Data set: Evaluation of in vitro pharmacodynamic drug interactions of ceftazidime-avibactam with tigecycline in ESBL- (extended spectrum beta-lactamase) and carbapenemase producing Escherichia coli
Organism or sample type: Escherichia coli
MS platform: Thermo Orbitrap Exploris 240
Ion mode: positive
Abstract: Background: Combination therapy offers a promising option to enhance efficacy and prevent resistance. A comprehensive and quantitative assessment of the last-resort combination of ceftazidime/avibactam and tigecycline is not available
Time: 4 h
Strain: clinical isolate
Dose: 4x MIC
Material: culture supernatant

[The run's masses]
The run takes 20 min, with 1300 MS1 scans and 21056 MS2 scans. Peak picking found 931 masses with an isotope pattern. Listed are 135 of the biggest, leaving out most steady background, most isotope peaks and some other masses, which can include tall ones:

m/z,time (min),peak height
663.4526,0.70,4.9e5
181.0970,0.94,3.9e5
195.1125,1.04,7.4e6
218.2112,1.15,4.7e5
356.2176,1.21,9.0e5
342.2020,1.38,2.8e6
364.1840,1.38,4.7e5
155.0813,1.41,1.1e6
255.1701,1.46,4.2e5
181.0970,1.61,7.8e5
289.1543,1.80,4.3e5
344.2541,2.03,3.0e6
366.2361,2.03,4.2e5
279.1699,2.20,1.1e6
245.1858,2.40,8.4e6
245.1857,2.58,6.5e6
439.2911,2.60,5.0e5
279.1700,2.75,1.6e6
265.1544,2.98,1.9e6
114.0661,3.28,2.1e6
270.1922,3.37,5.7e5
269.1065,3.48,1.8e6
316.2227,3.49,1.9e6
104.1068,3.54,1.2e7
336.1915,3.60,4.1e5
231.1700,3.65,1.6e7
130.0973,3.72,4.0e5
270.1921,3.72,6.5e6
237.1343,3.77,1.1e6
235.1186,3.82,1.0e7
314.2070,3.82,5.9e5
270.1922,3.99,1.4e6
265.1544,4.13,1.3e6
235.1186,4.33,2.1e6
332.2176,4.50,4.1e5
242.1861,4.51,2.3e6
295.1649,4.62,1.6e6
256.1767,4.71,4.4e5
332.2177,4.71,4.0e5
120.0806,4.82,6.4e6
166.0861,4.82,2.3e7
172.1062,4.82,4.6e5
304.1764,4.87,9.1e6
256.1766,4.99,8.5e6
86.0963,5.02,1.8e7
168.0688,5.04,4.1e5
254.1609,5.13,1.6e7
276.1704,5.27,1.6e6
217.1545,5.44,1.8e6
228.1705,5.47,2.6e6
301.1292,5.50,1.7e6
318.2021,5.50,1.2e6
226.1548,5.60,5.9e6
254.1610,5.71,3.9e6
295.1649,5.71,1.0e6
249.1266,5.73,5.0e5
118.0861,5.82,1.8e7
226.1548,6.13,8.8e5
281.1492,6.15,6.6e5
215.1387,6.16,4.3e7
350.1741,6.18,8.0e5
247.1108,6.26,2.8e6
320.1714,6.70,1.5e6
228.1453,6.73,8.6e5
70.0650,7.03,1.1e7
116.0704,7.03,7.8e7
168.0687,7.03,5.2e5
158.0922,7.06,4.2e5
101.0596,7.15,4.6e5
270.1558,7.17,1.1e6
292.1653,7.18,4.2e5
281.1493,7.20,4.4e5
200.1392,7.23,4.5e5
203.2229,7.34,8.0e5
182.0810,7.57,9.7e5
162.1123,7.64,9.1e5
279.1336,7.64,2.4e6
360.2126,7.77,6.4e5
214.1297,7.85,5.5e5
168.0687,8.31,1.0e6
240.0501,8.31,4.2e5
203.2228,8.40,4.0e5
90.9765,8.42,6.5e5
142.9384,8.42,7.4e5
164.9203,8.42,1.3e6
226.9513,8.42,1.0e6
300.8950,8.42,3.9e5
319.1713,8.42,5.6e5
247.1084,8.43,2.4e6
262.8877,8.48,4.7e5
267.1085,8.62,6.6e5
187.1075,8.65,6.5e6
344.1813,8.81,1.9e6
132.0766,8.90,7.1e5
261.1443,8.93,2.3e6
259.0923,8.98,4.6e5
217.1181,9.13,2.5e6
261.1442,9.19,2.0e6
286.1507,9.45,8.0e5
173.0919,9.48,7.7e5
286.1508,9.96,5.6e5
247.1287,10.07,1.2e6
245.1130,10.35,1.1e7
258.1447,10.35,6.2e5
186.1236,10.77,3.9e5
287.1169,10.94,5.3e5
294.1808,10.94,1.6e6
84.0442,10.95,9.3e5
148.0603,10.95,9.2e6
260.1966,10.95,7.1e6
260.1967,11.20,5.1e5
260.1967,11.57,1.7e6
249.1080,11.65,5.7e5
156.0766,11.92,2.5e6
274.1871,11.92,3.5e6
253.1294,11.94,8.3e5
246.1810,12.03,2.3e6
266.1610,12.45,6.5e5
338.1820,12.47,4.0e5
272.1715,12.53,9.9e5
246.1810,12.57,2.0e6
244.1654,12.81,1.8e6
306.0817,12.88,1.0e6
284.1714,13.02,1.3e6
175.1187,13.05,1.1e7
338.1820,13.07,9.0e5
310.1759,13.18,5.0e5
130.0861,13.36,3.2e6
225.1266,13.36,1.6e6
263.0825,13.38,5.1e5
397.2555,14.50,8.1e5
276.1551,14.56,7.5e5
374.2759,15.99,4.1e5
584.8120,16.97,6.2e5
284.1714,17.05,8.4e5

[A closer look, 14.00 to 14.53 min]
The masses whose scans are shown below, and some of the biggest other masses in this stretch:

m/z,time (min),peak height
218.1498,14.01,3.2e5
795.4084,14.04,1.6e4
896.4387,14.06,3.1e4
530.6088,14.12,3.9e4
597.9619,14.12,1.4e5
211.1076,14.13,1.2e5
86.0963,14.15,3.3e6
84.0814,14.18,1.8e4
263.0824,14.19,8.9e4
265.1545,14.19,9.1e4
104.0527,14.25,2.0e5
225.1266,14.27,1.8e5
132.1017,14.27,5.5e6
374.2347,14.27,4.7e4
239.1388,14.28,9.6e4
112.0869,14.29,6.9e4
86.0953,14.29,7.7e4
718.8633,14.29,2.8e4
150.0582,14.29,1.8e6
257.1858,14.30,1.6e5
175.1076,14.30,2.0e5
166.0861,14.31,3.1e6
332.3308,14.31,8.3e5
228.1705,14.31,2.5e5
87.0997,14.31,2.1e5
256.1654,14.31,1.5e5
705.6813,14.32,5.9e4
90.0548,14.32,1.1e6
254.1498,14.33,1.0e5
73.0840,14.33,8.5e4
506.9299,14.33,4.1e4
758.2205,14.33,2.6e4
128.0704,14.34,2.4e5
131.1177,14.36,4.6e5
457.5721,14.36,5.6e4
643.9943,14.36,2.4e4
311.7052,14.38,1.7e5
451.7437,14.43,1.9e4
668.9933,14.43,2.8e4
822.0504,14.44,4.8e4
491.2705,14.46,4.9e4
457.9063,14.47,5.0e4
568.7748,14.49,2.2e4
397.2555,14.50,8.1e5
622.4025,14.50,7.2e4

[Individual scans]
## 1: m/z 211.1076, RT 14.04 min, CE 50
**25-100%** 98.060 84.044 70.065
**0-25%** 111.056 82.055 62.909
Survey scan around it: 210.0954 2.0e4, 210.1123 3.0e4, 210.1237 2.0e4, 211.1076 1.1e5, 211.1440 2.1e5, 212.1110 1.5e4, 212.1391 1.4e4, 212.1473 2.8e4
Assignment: Ion formula C10H15N2O3+; adduct and structure open. Estimated probability 0.99.
Fragment ions: 111.056: C5H7N2O+ loss of C5H8O2; 98.060: C5H8NO+ loss of C5H7NO2; 84.044: C4H6NO+ loss of C6H9NO2; 70.065: C4H8N+ loss of C6H7NO3

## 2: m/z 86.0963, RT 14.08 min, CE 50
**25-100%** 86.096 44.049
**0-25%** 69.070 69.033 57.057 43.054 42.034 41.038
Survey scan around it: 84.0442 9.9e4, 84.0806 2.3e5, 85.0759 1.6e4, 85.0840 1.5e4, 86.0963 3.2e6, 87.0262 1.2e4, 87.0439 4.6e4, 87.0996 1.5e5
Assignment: Ion formula C5H12N+; adduct and structure open. Possibly formed in the source. Estimated probability 1.00.
Fragment ions: 86.096: C5H12N+ (precursor); 69.070: C5H9+ loss of NH3; 44.049: C2H6N+ loss of C3H6; 43.054: C3H7+ loss of C2H5N; 42.034: C2H4N+ loss of C3H8; 41.038: C3H5+ loss of C2H7N

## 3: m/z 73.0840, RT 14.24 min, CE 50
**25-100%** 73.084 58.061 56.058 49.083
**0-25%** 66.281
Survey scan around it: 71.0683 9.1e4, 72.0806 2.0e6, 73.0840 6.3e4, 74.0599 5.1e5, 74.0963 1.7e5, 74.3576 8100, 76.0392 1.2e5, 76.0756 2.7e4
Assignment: Ion formula C4H10N+; adduct and structure open. The selected precursor is its M+1 isotope peak.

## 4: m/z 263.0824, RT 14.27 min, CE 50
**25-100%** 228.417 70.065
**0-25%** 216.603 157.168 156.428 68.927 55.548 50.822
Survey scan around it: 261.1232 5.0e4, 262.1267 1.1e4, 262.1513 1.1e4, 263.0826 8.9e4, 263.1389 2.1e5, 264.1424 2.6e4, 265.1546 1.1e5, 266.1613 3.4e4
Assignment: Ion formula probably C8H20KN2O3S+. This ion alone may not settle the call. Estimated probability 0.80. The spectrum may be mixed.
Fragment ions: 70.065: C4H8N+

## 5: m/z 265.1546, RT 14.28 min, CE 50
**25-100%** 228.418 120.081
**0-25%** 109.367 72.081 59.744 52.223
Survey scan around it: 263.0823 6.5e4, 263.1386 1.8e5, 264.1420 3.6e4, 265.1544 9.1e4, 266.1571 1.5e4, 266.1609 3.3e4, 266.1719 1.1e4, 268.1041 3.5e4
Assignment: Likely Phenylalanylvaline, CC(C)C(NC(=O)C(N)Cc1ccccc1)C(=O)O or a close isomer (C14H20N2O3, [M+H]+). Some main peaks are unassigned, so the spectrum may be mixed.

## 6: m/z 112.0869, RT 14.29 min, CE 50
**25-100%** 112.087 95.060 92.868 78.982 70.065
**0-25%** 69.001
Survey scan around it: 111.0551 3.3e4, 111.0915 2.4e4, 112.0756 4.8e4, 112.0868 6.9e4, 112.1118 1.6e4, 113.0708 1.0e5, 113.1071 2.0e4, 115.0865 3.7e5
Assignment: C5H10N3+; most likely C5H9N3 as [M+H]+. No structure assigned. Estimated probability 0.77.
Fragment ions: 112.087: C5H10N3+ (precursor); 95.060: C5H7N2+ loss of NH3; 70.065: C4H8N+ loss of CH2N2

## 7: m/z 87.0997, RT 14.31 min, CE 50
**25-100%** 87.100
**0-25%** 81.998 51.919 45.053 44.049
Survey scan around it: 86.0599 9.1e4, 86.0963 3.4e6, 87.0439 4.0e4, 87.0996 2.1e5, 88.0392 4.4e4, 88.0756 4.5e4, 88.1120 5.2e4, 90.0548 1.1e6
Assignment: Ion formula C5H12N+; adduct and structure open. The selected precursor is its M+1 isotope peak.

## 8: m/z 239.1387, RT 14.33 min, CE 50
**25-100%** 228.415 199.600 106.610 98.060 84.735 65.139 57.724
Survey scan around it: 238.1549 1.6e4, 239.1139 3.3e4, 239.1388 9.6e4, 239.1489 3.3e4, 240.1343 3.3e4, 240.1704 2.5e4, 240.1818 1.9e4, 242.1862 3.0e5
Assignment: Ion formula C12H19N2O3+; adduct and structure open. This scan alone may not settle the call. Some main peaks are unassigned, so the spectrum may be mixed.

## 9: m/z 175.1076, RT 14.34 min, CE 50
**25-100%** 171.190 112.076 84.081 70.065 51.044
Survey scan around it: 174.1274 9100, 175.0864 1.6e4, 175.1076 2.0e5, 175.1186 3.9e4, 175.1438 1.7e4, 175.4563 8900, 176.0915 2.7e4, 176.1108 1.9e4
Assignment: C7H15N2O3+; most likely C7H14N2O3 as [M+H]+. No structure assigned. Estimated probability 0.89.
Possible structures for C7H14N2O3 [M+H]+ (probability): N-epsilon-Formyl-L-lysine, NC(CCCCNC=O)C(=O)O, p=18%; 2,5-diamino-6-oxoheptanoic acid, CC(=O)C(N)CCC(N)C(=O)O, p=3%; CC(CCNC=O)C(N)C(=O)O (in silico), p=3%; none of these, p=76%
Fragment ions: 112.076: C6H10NO+ loss of CH5NO2; 84.081: C5H10N+ loss of C2H5NO3; 70.065: C4H8N+ loss of C3H7NO3

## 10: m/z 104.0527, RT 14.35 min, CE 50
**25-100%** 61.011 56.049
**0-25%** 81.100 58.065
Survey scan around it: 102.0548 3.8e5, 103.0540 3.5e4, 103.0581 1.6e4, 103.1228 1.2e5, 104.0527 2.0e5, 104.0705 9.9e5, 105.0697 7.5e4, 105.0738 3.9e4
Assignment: C4H10NS+; most likely C4H9NS as [M+H]+. No structure assigned. Estimated probability 0.94.
Possible structures for C4H9NS [M+H]+ (probability): CSCCC=N (in silico), p=17%; 1-(methylsulfanylmethyl)aziridine, CSCN1CC1, p=10%; N-(methylsulfanylmethyl)ethenamine, C=CNCSC, p=5%; none of these, p=68%
Fragment ions: 61.011: C2H5S+ loss of C2H5N; 58.065: C3H8N+ loss of CH2S; 56.049: C3H6N+ loss of CH4S

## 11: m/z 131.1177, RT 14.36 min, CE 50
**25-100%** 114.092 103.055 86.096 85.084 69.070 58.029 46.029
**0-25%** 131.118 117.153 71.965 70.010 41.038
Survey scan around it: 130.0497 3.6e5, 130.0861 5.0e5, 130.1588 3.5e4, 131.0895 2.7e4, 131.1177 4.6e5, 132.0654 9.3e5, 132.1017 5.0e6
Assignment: C6H15N2O+; most likely C6H14N2O as [M+H]+. No structure assigned. Estimated probability 0.96.
Possible structures for C6H14N2O [M+H]+ (probability): N-(5-aminopentyl)formamide, NCCCCCNC=O, p=45%; none of these, p=55%
Fragment ions: 131.118: C6H15N2O+ (precursor); 114.092: C6H12NO+ loss of NH3; 86.096: C5H12N+ loss of CH3NO; 69.070: C5H9+ loss of CH6N2O; 58.029: C2H4NO+ loss of C4H11N; 46.029: CH4NO+ loss of C5H11N; 41.038: C3H5+ loss of C3H10N2O

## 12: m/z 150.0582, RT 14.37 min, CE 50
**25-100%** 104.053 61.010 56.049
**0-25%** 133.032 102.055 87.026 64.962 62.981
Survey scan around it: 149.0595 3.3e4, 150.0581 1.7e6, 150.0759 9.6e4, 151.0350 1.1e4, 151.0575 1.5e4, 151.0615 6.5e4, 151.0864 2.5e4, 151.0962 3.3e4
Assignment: [M+H]+ of Methionine (C5H11NO2S); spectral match. CSCCC(N)C(=O)O.
Fragment ions: 133.032: C5H9O2S+ loss of NH3; 104.053: C4H10NS+ loss of CH2O2; 102.055: C4H8NO2+ loss of CH4S; 87.026: C4H7S+ loss of CH5NO2; 61.010: C2H5S+ loss of C3H7NO2; 56.049: C3H6N+ loss of C2H6O2S

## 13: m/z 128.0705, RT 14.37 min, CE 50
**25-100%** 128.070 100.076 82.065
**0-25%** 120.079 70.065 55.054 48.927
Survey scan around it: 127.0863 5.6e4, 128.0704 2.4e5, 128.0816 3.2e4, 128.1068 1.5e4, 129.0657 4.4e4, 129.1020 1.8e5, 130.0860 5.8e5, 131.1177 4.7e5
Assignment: Ion formula C6H10NO2+; adduct and structure open. Estimated probability 1.00.
Possible structures (probability): O=C(O)C1=NCCCC1 as [M+H]+, p=31%; Isoguvacine, O=C(O)C1=CCNCC1 as [M+H]+, p=7%; O=C(O)C1CCC(O)CN1 as [M+H-H2O]+, p=4%; 4-Methylene-proline, C=C1CNC(C(=O)O)C1 as [M+H]+, p=4%; none of these, p=54%
Fragment ions: 128.070: C6H10NO2+ (precursor); 100.076: C5H10NO+ loss of CO; 82.065: C5H8N+ loss of CH2O2; 70.065: C4H8N+ loss of C2H2O2; 55.054: C4H7+ loss of C2H3NO2

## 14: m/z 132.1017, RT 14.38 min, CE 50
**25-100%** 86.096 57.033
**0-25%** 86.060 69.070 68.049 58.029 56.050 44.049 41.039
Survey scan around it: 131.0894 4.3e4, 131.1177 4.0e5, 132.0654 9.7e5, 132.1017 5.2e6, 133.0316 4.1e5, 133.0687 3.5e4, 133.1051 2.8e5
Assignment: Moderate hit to Leucine, CC(C)CC(N)C(=O)O; C6H13NO2 as [M+H]+. The formula is firmer than the structure.
Fragment ions: 86.096: C5H12N+ loss of CH2O2; 69.070: C5H9+ loss of CH5NO2; 44.049: C2H6N+ loss of C4H8O2; 41.039: C3H5+ loss of C3H9NO2

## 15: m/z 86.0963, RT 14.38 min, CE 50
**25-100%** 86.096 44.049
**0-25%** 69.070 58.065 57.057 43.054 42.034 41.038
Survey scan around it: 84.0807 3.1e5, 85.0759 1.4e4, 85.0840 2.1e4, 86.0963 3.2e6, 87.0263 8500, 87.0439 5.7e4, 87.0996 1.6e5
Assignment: Ion formula C5H12N+; adduct and structure open. Possibly formed in the source. Estimated probability 1.00.
Fragment ions: 86.096: C5H12N+ (precursor); 69.070: C5H9+ loss of NH3; 58.065: C3H8N+ loss of C2H4; 44.049: C2H6N+ loss of C3H6; 43.054: C3H7+ loss of C2H5N; 42.034: C2H4N+ loss of C3H8; 41.038: C3H5+ loss of C2H7N

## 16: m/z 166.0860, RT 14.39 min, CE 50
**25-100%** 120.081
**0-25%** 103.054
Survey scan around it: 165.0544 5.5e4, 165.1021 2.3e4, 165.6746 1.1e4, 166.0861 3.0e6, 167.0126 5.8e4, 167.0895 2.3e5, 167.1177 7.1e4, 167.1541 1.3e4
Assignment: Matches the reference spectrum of Phenylalanine. Formula C9H11NO2, ion [M+H]+, structure NC(Cc1ccccc1)C(=O)O.
Fragment ions: 120.081: C8H10N+ loss of CH2O2; 103.054: C8H7+ loss of CH5NO2

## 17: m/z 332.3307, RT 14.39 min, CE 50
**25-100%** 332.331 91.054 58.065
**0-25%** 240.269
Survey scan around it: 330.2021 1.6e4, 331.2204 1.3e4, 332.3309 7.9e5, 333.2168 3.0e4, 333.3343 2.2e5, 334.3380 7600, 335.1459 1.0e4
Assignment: Ion formula C23H42N+; adduct and structure open. Estimated probability 1.00. Class: Benzene and substituted derivatives.
Fragment ions: 332.331: C23H42N+ (precursor); 240.269: C16H34N+ loss of C7H8; 91.054: C7H7+; 58.065: C3H8N+

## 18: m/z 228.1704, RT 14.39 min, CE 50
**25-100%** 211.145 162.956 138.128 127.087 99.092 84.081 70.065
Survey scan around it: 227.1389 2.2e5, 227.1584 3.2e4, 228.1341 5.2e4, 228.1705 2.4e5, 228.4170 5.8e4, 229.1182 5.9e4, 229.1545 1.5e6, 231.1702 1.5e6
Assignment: Ion formula C11H22N3O2+; adduct and structure open. Estimated probability 0.97.
Fragment ions: 211.145: C11H19N2O2+ loss of NH3; 138.128: C9H16N+ loss of C2H6N2O2; 127.087: C6H11N2O+ loss of C5H11NO; 99.092: C5H11N2+ loss of C6H11NO2; 84.081: C5H10N+ loss of C6H12N2O2; 70.065: C4H8N+ loss of C7H14N2O2

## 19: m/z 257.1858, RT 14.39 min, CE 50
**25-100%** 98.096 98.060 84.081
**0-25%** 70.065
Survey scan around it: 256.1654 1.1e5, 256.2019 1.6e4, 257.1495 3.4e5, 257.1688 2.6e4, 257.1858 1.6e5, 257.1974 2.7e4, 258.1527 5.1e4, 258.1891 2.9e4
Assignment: Ion formula C13H25N2O3+; adduct and structure open. Estimated probability 0.97.
Fragment ions: 98.096: C6H12N+ loss of C7H13NO3; 98.060: C5H8NO+ loss of C8H17NO2; 84.081: C5H10N+ loss of C8H15NO3; 70.065: C4H8N+ loss of C9H17NO3

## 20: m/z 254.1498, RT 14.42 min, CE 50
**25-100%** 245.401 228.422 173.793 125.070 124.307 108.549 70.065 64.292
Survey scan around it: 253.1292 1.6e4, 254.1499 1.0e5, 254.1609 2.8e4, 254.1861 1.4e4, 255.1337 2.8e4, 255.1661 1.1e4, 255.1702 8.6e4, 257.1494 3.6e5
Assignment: Ion formula C12H20N3O3+; adduct and structure open. This scan alone may not settle the call. Some main peaks are unassigned, so the spectrum may be mixed.

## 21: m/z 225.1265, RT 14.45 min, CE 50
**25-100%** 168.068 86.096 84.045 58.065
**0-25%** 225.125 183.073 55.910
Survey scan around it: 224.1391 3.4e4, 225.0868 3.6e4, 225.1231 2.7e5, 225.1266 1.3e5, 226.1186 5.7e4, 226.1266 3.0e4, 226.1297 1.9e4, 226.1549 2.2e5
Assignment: Ion formula C8H21N2O3S+; adduct and structure open. Estimated probability 1.00. Class: Organic sulfonic acids and derivatives.
Fragment ions: 225.125: C8H21N2O3S+ (precursor); 86.096: C5H12N+ loss of C3H9NO3S; 84.045: C4H6NO+; 58.065: C3H8N+ loss of C5H13NO3S

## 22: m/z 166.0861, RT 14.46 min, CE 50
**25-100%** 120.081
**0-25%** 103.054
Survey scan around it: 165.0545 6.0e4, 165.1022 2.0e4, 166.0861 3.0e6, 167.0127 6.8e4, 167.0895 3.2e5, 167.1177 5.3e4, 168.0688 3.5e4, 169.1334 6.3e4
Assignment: Neutral formula C9H11NO2 ([M+H]+); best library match Phenylalanine, SMILES NC(Cc1ccccc1)C(=O)O.
Fragment ions: 120.081: C8H10N+ loss of CH2O2; 103.054: C8H7+ loss of CH5NO2

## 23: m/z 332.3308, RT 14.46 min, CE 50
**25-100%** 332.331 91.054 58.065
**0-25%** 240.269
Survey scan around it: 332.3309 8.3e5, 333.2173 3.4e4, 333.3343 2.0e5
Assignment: [M]+ of C23H42N: Benzyl-dimethyl-tetradecylammonium, CCCCCCCCCCCCCC[N+](C)(C)Cc1ccccc1, or an isomer much like it. Estimated probability 0.97.
Fragment ions: 332.331: C23H42N+ (precursor); 240.269: C16H34N+ loss of C7H8; 91.054: C7H7+; 58.065: C3H8N+

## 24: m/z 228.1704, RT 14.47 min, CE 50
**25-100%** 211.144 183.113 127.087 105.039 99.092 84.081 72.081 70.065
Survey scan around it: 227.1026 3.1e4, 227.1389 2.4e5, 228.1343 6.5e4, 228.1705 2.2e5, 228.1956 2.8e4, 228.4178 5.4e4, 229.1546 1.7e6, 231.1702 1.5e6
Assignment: Ion formula C11H22N3O2+; adduct and structure open. Estimated probability 0.97.
Fragment ions: 211.144: C11H19N2O2+ loss of NH3; 183.113: C9H15N2O2+ loss of C2H7N; 127.087: C6H11N2O+ loss of C5H11NO; 99.092: C5H11N2+ loss of C6H11NO2; 84.081: C5H10N+ loss of C6H12N2O2; 72.081: C4H10N+ loss of C7H12N2O2; 70.065: C4H8N+ loss of C7H14N2O2

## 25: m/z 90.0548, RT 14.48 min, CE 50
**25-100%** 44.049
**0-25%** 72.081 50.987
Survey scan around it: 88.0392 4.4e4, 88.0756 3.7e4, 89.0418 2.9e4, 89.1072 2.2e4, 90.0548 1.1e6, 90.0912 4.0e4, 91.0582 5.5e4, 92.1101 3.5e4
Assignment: C3H8NO2+; most likely C3H7NO2 as [M+H]+. No structure assigned. Estimated probability 1.00. Class: Carboxylic acids and derivatives.
Possible structures for C3H7NO2 [M+H]+ (probability): Alanine, CC(N)C(=O)O, p=16%; Sarcosine, CNCC(=O)O, p=8%; none of these, p=76%
Fragment ions: 44.049: C2H6N+ loss of CH2O2

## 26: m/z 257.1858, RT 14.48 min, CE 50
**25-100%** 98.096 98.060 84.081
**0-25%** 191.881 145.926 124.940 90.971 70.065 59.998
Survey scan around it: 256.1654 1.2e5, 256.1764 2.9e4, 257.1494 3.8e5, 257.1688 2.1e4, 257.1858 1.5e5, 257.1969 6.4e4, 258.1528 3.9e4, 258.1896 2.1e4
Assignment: Ion formula C13H25N2O3+; adduct and structure open. Estimated probability 0.97.
Fragment ions: 98.096: C6H12N+ loss of C7H13NO3; 98.060: C5H8NO+ loss of C8H17NO2; 84.081: C5H10N+ loss of C8H15NO3; 70.065: C4H8N+ loss of C9H17NO3

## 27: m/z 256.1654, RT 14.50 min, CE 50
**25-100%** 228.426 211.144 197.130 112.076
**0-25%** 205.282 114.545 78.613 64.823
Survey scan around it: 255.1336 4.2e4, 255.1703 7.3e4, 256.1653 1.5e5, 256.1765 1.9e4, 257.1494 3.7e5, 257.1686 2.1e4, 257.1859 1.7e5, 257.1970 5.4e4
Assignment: Ion formula C12H22N3O3+; adduct and structure open. This scan alone may not settle the call. Some main peaks are unassigned, so the spectrum may be mixed.

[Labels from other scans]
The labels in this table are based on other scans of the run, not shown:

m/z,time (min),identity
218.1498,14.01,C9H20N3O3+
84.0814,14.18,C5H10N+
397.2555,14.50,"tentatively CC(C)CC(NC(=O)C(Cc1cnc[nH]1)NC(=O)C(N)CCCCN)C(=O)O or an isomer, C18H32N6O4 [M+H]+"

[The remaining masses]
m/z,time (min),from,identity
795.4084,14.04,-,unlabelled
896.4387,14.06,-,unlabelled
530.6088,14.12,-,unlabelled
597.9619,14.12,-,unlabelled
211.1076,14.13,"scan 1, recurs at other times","C10H15N2O3+ (perhaps background, or a peak's tail)"
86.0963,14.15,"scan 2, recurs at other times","C5H12N+ (perhaps background, or a peak's tail)"
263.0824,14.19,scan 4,tentatively C8H20KN2O3S+ (the spectrum may be mixed)
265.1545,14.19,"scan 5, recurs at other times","likely Phenylalanylvaline or an isomer, C14H20N2O3 [M+H]+ (the spectrum may be mixed) (perhaps background, or a peak's tail)"
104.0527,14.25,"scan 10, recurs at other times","probably C4H9NS [M+H]+ (perhaps background, or a peak's tail)"
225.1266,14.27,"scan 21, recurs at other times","C8H21N2O3S+ (perhaps background, or a peak's tail)"
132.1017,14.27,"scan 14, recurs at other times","tentatively Leucine or an isomer, C6H13NO2 [M+H]+ (perhaps background, or a peak's tail)"
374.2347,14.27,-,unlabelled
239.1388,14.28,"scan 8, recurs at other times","probably C12H19N2O3+ (the spectrum may be mixed) (perhaps background, or a peak's tail)"
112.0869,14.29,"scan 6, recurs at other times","probably C5H9N3 [M+H]+ (perhaps background, or a peak's tail)"
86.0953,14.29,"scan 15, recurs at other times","C5H12N+ (perhaps background, or a peak's tail)"
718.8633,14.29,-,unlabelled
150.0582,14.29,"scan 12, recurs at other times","putatively Methionine, C5H11NO2S [M+H]+ (perhaps background, or a peak's tail)"
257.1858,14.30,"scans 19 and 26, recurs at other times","C13H25N2O3+ (perhaps background, or a peak's tail)"
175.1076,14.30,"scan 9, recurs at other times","probably C7H14N2O3 [M+H]+ (perhaps background, or a peak's tail)"
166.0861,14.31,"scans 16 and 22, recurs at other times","putatively Phenylalanine, C9H11NO2 [M+H]+ (perhaps background, or a peak's tail)"
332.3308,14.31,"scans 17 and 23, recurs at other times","Benzyl-dimethyl-tetradecylammonium or an isomer, C23H42N [M]+, usually a lab contaminant (perhaps background, or a peak's tail)"
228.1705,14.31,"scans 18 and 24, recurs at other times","C11H22N3O2+ (perhaps background, or a peak's tail)"
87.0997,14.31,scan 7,perhaps an isotope peak of C5H12N+
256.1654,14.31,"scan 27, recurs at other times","probably C12H22N3O3+ (the spectrum may be mixed) (perhaps background, or a peak's tail)"
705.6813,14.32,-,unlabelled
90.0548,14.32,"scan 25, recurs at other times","probably C3H7NO2 [M+H]+ (perhaps background, or a peak's tail)"
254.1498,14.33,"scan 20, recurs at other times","probably C12H20N3O3+ (the spectrum may be mixed) (perhaps background, or a peak's tail)"
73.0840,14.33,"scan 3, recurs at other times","perhaps an isotope peak of C4H10N+ (perhaps background, or a peak's tail)"
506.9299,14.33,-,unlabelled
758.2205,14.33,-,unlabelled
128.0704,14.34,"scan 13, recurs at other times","C6H10NO2+ (perhaps background, or a peak's tail)"
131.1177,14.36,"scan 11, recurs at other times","probably C6H14N2O [M+H]+ (perhaps background, or a peak's tail)"
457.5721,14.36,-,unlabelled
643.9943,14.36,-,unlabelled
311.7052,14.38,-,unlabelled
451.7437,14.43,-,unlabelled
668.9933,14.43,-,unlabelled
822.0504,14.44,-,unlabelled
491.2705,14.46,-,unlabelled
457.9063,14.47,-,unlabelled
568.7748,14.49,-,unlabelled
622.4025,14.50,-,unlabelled